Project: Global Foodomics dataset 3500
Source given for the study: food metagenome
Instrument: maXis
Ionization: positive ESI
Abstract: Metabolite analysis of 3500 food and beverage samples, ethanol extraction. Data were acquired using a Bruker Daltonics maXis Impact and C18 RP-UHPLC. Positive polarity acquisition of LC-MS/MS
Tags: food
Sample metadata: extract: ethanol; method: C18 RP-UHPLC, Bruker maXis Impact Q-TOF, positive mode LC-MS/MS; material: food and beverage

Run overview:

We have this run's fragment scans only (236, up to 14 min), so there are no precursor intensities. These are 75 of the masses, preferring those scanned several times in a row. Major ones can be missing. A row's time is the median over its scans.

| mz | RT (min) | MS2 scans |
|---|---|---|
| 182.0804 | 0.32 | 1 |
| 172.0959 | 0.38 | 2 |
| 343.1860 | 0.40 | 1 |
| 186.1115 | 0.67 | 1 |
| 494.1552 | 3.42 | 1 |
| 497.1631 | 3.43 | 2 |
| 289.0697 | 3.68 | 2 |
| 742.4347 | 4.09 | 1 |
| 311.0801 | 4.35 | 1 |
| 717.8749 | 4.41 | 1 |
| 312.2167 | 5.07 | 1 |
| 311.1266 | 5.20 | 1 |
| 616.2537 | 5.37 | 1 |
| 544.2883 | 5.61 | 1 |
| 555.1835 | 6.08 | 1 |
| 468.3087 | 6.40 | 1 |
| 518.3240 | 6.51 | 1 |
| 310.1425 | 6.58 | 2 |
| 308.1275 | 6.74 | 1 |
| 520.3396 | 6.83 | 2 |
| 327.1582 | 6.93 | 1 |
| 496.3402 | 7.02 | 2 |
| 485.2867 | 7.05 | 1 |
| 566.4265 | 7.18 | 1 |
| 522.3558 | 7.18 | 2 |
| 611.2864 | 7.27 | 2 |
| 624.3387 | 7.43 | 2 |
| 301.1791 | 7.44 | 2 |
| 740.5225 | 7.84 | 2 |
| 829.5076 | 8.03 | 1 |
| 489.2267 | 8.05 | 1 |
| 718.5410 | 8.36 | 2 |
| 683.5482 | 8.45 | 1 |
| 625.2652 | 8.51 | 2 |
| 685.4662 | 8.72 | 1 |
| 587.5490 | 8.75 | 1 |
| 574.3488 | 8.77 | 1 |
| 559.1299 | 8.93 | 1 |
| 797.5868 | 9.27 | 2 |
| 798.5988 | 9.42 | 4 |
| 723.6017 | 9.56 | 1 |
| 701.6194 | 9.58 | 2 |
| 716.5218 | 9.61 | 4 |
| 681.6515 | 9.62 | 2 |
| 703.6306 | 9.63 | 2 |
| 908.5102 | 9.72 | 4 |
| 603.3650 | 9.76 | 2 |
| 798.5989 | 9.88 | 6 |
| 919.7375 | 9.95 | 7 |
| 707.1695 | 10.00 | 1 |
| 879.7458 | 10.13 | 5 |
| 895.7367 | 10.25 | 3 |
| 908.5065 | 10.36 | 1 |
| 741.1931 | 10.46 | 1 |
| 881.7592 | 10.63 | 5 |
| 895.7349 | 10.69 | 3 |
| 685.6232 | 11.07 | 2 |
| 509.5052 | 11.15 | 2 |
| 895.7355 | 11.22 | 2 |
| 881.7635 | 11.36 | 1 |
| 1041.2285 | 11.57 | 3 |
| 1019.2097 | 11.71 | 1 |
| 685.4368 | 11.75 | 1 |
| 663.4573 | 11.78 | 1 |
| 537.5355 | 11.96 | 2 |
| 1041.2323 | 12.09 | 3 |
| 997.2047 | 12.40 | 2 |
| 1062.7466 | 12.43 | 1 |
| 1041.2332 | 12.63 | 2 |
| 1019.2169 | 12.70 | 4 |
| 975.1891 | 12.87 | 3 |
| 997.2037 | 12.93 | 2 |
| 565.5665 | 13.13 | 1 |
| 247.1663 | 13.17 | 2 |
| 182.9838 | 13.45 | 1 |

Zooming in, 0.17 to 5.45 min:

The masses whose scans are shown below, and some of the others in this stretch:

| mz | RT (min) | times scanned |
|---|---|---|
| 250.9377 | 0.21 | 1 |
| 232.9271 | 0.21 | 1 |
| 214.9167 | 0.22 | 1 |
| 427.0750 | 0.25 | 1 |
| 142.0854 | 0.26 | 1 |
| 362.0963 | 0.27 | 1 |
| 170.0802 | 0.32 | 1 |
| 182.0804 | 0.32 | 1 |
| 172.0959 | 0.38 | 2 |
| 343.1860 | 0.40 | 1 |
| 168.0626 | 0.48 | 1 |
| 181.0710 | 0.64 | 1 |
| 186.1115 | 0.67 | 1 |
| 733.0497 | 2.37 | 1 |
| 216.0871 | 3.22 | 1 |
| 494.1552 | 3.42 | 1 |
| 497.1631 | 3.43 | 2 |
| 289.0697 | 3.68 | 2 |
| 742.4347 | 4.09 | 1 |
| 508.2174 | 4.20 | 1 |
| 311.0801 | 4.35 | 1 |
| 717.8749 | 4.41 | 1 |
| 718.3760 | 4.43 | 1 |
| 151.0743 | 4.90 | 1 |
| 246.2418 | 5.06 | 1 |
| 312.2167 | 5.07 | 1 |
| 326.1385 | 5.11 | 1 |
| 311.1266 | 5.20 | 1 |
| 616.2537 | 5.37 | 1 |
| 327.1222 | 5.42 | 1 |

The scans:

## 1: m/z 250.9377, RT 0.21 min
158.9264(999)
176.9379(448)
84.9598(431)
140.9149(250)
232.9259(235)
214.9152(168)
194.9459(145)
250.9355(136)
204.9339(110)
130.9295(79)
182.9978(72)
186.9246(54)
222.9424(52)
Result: Likely inorganic or metal-containing ion. Confidence 0.80.

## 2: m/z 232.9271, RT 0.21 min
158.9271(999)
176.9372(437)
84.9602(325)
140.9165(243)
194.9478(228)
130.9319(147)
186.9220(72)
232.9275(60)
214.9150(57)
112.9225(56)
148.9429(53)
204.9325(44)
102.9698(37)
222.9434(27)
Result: Likely inorganic or metal-containing ion. Confidence 0.80.

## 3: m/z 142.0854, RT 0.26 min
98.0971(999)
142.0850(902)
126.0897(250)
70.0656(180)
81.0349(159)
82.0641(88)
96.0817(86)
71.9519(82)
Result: Likely formula C7H11NO2 ([M+H]+, ion C7H12NO2+). Confidence 0.75.
Peaks: 142.0850: C7H12NO2+ (precursor); 98.0971: C6H12N+ (loss of CO2); 96.0817: C6H10N+ (loss of CH2O2); 82.0641: C5H8N+ (loss of C2H4O2); 70.0656: C4H8N+ (loss of C3H4O2)

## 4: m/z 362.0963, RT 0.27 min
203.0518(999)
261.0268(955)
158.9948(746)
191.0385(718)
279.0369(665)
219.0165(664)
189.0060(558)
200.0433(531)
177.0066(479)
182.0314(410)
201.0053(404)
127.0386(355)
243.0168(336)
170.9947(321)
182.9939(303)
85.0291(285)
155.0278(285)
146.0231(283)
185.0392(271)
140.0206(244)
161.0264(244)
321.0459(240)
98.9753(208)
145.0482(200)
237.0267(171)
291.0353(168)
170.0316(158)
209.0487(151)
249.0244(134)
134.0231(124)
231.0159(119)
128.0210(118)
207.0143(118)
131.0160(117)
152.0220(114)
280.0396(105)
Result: Tentative composition C14H17N3NaO7+. Another ion of the same compound would help confirm this. Confidence 0.68.
Peaks: 203.0518: C6H12NaO6+; 200.0433: C8H7N3NaO2+; 185.0392: C3H9N2O7+; 182.0314: C8H5N3NaO+; 170.0316: C7H5N3NaO+; 145.0482: C6H9O4+; 134.0231: C7H4NO2+; 128.0210: C5H3N3Na+; 127.0386: C6H7O3+; 85.0291: C4H5O2+

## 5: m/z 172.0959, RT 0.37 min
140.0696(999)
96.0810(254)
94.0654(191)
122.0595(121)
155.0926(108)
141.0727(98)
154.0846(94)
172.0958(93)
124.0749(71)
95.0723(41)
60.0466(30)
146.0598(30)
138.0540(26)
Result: Ion formula C8H14NO3+; adduct and structure open. Confidence 0.99.
Peaks: 172.0958: C8H14NO3+ (precursor); 154.0846: C8H12NO2+ (loss of H2O); 140.0696: C7H10NO2+ (loss of CH4O); 124.0749: C7H10NO+ (loss of CH4O2); 122.0595: C7H8NO+; 96.0810: C6H10N+ (loss of C2H4O3); 94.0654: C6H8N+ (loss of C2H6O3)

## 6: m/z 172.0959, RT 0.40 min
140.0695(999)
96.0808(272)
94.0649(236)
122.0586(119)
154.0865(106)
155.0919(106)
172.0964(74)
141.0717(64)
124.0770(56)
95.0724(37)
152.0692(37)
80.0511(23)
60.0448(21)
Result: Level 3: related to the [M+H]+ ion of Ginkgotoxin, COCc1c(CO)cnc(C)c1O, with -C (-12.0000 Da). That gives C8H13NO3 ([M+H]+). The formula is firmer than the structure.
Peaks: 172.0964: C8H14NO3+ (precursor); 140.0695: C7H10NO2+ (loss of CH4O); 122.0586: C7H8NO+; 96.0808: C6H10N+ (loss of C2H4O3); 94.0649: C6H8N+ (loss of C2H6O3)

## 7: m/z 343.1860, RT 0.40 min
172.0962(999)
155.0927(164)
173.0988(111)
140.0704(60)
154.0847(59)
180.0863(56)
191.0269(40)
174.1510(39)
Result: Elutes with scan 6, and together they fit one molecule, C8H13NO3, as [M+H]+ there and [2M+H]+ here. That would make the ion C16H27N2O6+.
Peaks: 180.0863: C6H14NO5+; 172.0962: C8H14NO3+; 154.0847: C8H12NO2+; 140.0704: C7H10NO2+

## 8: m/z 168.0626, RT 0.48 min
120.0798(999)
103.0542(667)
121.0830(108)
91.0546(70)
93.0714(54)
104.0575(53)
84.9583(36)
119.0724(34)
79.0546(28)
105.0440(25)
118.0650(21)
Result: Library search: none. No formula scored well. By mass alone: 91.0546 C7H7+.

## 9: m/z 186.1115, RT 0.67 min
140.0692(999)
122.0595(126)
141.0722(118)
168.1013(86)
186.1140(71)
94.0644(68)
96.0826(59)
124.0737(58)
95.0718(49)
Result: Tentative composition C9H16NO3+. Confidence 0.85.
Peaks: 186.1140: C9H16NO3+ (precursor); 168.1013: C9H14NO2+ (loss of H2O); 140.0692: C7H10NO2+ (loss of C2H6O); 122.0595: C7H8NO+; 94.0644: C6H8N+ (loss of C3H8O3)

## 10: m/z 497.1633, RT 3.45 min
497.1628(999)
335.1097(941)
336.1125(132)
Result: [M+Na]+ of C21H30O12; a weak lead is 4-Allyl-o-phenylenebis(beta-D-glucopyranoside), C=CCc1ccc(OC2OC(CO)C(O)C(O)C2O)c(OC2OC(CO)C(O)C(O)C2O)c1 or something close to it. Confidence 0.60. Likely class: Organooxygen compounds.
Peaks: 497.1628: C21H30NaO12+ (precursor); 335.1097: C15H20NaO7+

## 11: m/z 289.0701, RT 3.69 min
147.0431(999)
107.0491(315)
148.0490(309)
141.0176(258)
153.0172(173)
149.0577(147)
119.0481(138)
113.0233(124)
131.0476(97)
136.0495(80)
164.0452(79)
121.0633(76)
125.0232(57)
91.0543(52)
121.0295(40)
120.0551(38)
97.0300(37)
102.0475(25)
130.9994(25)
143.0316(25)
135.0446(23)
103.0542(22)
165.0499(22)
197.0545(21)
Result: Likely formula C15H12O6 ([M+H]+, ion C15H13O6+). Confidence 0.92.
Peaks: 153.0172: C7H5O4+; 147.0431: C9H7O2+; 141.0176: C6H5O4+; 131.0476: C9H7O+; 125.0232: C6H5O3+; 121.0633: C8H9O+; 119.0481: C8H7O+; 113.0233: C5H5O3+; 107.0491: C7H7O+; 91.0543: C7H7+

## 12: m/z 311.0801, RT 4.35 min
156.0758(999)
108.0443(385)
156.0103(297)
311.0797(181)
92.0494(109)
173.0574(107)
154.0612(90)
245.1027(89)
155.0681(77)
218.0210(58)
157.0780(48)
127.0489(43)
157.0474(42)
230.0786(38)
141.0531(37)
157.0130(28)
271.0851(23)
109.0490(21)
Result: [M+H]+ of C12H14N4O4S, probably Sulfadimethoxine, COc1cc(NS(=O)(=O)c2ccc(N)cc2)nc(OC)n1. Confidence 0.79. Likely class: Benzene and substituted derivatives.
Peaks: 311.0797: C12H15N4O4S+ (precursor); 245.1027: C12H13N4O2+ (loss of H2O2S); 218.0210: C6H8N3O4S+ (piece *S(=O)(=O)Nc1cc(OC)nc(OC)n1); 173.0574: C9H7N3O+•; 156.0758: C6H10N3O2+ (piece *Nc1cc(OC)nc(OC)n1); 156.0103: C6H6NO2S+ (piece *S(=O)(=O)c1ccc(N)cc1); 154.0612: C6H8N3O2+ (piece *Nc1cc(OC)nc(OC)n1); 127.0489: C5H7N2O2+; 108.0443: C6H6NO+; 92.0494: C6H6N+ (piece *c1ccc(N)cc1)
Ranked candidates for C12H14N4O4S [M+H]+: 79% Sulfadimethoxine, COc1cc(NS(=O)(=O)c2ccc(N)cc2)nc(OC)n1; 9% sulphamoprine, COc1cc(OC)nc(NS(=O)(=O)c2ccc(N)cc2)n1; 5% Sulfadoxine, COc1ncnc(NS(=O)(=O)c2ccc(N)cc2)c1OC; 7% something else

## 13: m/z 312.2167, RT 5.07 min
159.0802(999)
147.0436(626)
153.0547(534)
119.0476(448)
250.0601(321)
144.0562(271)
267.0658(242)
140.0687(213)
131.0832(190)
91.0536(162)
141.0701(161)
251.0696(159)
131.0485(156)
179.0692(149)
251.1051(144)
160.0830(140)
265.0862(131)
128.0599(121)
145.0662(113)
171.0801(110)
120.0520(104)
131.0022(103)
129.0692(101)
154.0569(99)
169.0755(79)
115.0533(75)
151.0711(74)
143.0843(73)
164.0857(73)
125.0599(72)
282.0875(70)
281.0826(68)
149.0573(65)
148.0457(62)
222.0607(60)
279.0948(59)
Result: Tentative composition C17H30NO4+. Confidence 0.56.
Peaks: 171.0801: C12H11O+; 159.0802: C11H11O+; 153.0547: C8H9O3+; 147.0436: C9H7O2+; 144.0562: C10H8O+•; 143.0843: C11H11+; 141.0701: C11H9+; 131.0485: C9H7O+; 129.0692: C10H9+; 125.0599: C7H9O2+; 119.0476: C8H7O+; 115.0533: C9H7+; 91.0536: C7H7+

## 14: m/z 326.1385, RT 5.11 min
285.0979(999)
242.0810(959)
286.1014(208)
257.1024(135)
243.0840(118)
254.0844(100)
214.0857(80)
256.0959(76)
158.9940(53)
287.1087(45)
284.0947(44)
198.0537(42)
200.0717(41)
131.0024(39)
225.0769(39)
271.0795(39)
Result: Likely formula C19H19NO4 ([M+H]+, ion C19H20NO4+). Confidence 0.71.
Peaks: 285.0979: C16H15NO4+•; 257.1024: C15H15NO3+•; 256.0959: C15H14NO3+ (loss of C4H6O); 242.0810: C14H12NO3+ (loss of C5H8O); 214.0857: C13H12NO2+; 198.0537: C12H8NO2+

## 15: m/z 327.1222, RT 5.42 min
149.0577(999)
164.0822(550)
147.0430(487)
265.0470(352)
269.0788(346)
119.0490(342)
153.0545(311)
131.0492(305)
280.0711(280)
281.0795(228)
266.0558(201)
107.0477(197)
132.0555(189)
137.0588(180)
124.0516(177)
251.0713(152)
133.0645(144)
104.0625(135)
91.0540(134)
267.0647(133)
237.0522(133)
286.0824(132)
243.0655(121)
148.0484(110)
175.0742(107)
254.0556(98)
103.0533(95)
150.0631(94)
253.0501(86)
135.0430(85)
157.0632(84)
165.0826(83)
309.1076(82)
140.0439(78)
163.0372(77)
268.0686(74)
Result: Likely formula C19H18O5 ([M+H]+, ion C19H19O5+). Confidence 0.79.
Peaks: 286.0824: C16H14O5+•; 281.0795: C17H13O4+ (loss of C2H6O); 280.0711: C17H12O4+•; 269.0788: C16H13O4+ (loss of C3H6O); 267.0647: C16H11O4+ (loss of C3H8O); 266.0558: C16H10O4+•; 265.0470: C16H9O4+; 253.0501: C15H9O4+ (loss of C4H10O); 251.0713: C16H11O3+ (loss of C3H8O2); 243.0655: C14H11O4+ (loss of C5H8O); 237.0522: C15H9O3+ (loss of C4H10O2); 175.0742: C11H11O2+; 164.0822: C10H12O2+•; 163.0372: C9H7O3+; 157.0632: C11H9O+; 153.0545: C8H9O3+; 147.0430: C9H7O2+; 137.0588: C8H9O2+; 135.0430: C8H7O2+; 133.0645: C9H9O+; 132.0555: C9H8O+•; 131.0492: C9H7O+; 124.0516: C7H8O2+•; 119.0490: C8H7O+; 107.0477: C7H7O+; 104.0625: C8H8+•; 103.0533: C8H7+; 91.0540: C7H7+

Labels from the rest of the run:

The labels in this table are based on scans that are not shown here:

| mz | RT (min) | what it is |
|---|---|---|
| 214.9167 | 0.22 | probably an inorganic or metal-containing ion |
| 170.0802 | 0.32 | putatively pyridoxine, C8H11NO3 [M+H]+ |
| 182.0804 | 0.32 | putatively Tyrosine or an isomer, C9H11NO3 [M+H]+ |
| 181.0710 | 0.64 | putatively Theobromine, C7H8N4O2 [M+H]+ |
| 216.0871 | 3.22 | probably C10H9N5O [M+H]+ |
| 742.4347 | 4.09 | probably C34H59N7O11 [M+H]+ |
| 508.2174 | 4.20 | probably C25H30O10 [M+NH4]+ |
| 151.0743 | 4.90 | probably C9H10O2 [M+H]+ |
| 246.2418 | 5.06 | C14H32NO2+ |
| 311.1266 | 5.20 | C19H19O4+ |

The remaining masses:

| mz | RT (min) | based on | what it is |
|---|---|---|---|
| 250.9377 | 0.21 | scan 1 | probably an inorganic or metal-containing ion |
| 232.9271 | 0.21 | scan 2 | probably an inorganic or metal-containing ion |
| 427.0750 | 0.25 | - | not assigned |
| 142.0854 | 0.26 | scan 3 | probably C7H11NO2 [M+H]+ |
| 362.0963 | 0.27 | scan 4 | tentatively C14H17N3NaO7+ |
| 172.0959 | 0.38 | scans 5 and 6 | probably C8H13NO3 [M+H]+ |
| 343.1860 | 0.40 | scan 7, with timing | probably [2M+H]+ of the molecule that gives 172.0959 (C8H13NO3) |
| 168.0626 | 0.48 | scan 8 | not assigned |
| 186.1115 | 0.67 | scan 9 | tentatively C9H16NO3+ |
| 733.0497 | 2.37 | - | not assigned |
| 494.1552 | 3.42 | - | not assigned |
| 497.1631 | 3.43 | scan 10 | tentatively 4-Allyl-o-phenylenebis(beta-D-glucopyranoside) or an isomer, C21H30O12 [M+Na]+ |
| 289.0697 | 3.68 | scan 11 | probably C15H12O6 [M+H]+ |
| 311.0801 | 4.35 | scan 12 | likely Sulfadimethoxine, C12H14N4O4S [M+H]+, often an added standard |
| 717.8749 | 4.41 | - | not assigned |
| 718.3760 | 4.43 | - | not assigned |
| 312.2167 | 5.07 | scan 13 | tentatively C17H30NO4+ |
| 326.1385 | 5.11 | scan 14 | probably C19H19NO4 [M+H]+ |
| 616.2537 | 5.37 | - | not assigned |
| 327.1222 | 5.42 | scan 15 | probably C19H18O5 [M+H]+ |

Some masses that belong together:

- At 0.38 min, 2 masses probably come from one molecule, C8H13NO3: 172.0959 [M+H]+ and 343.1860 [2M+H]+.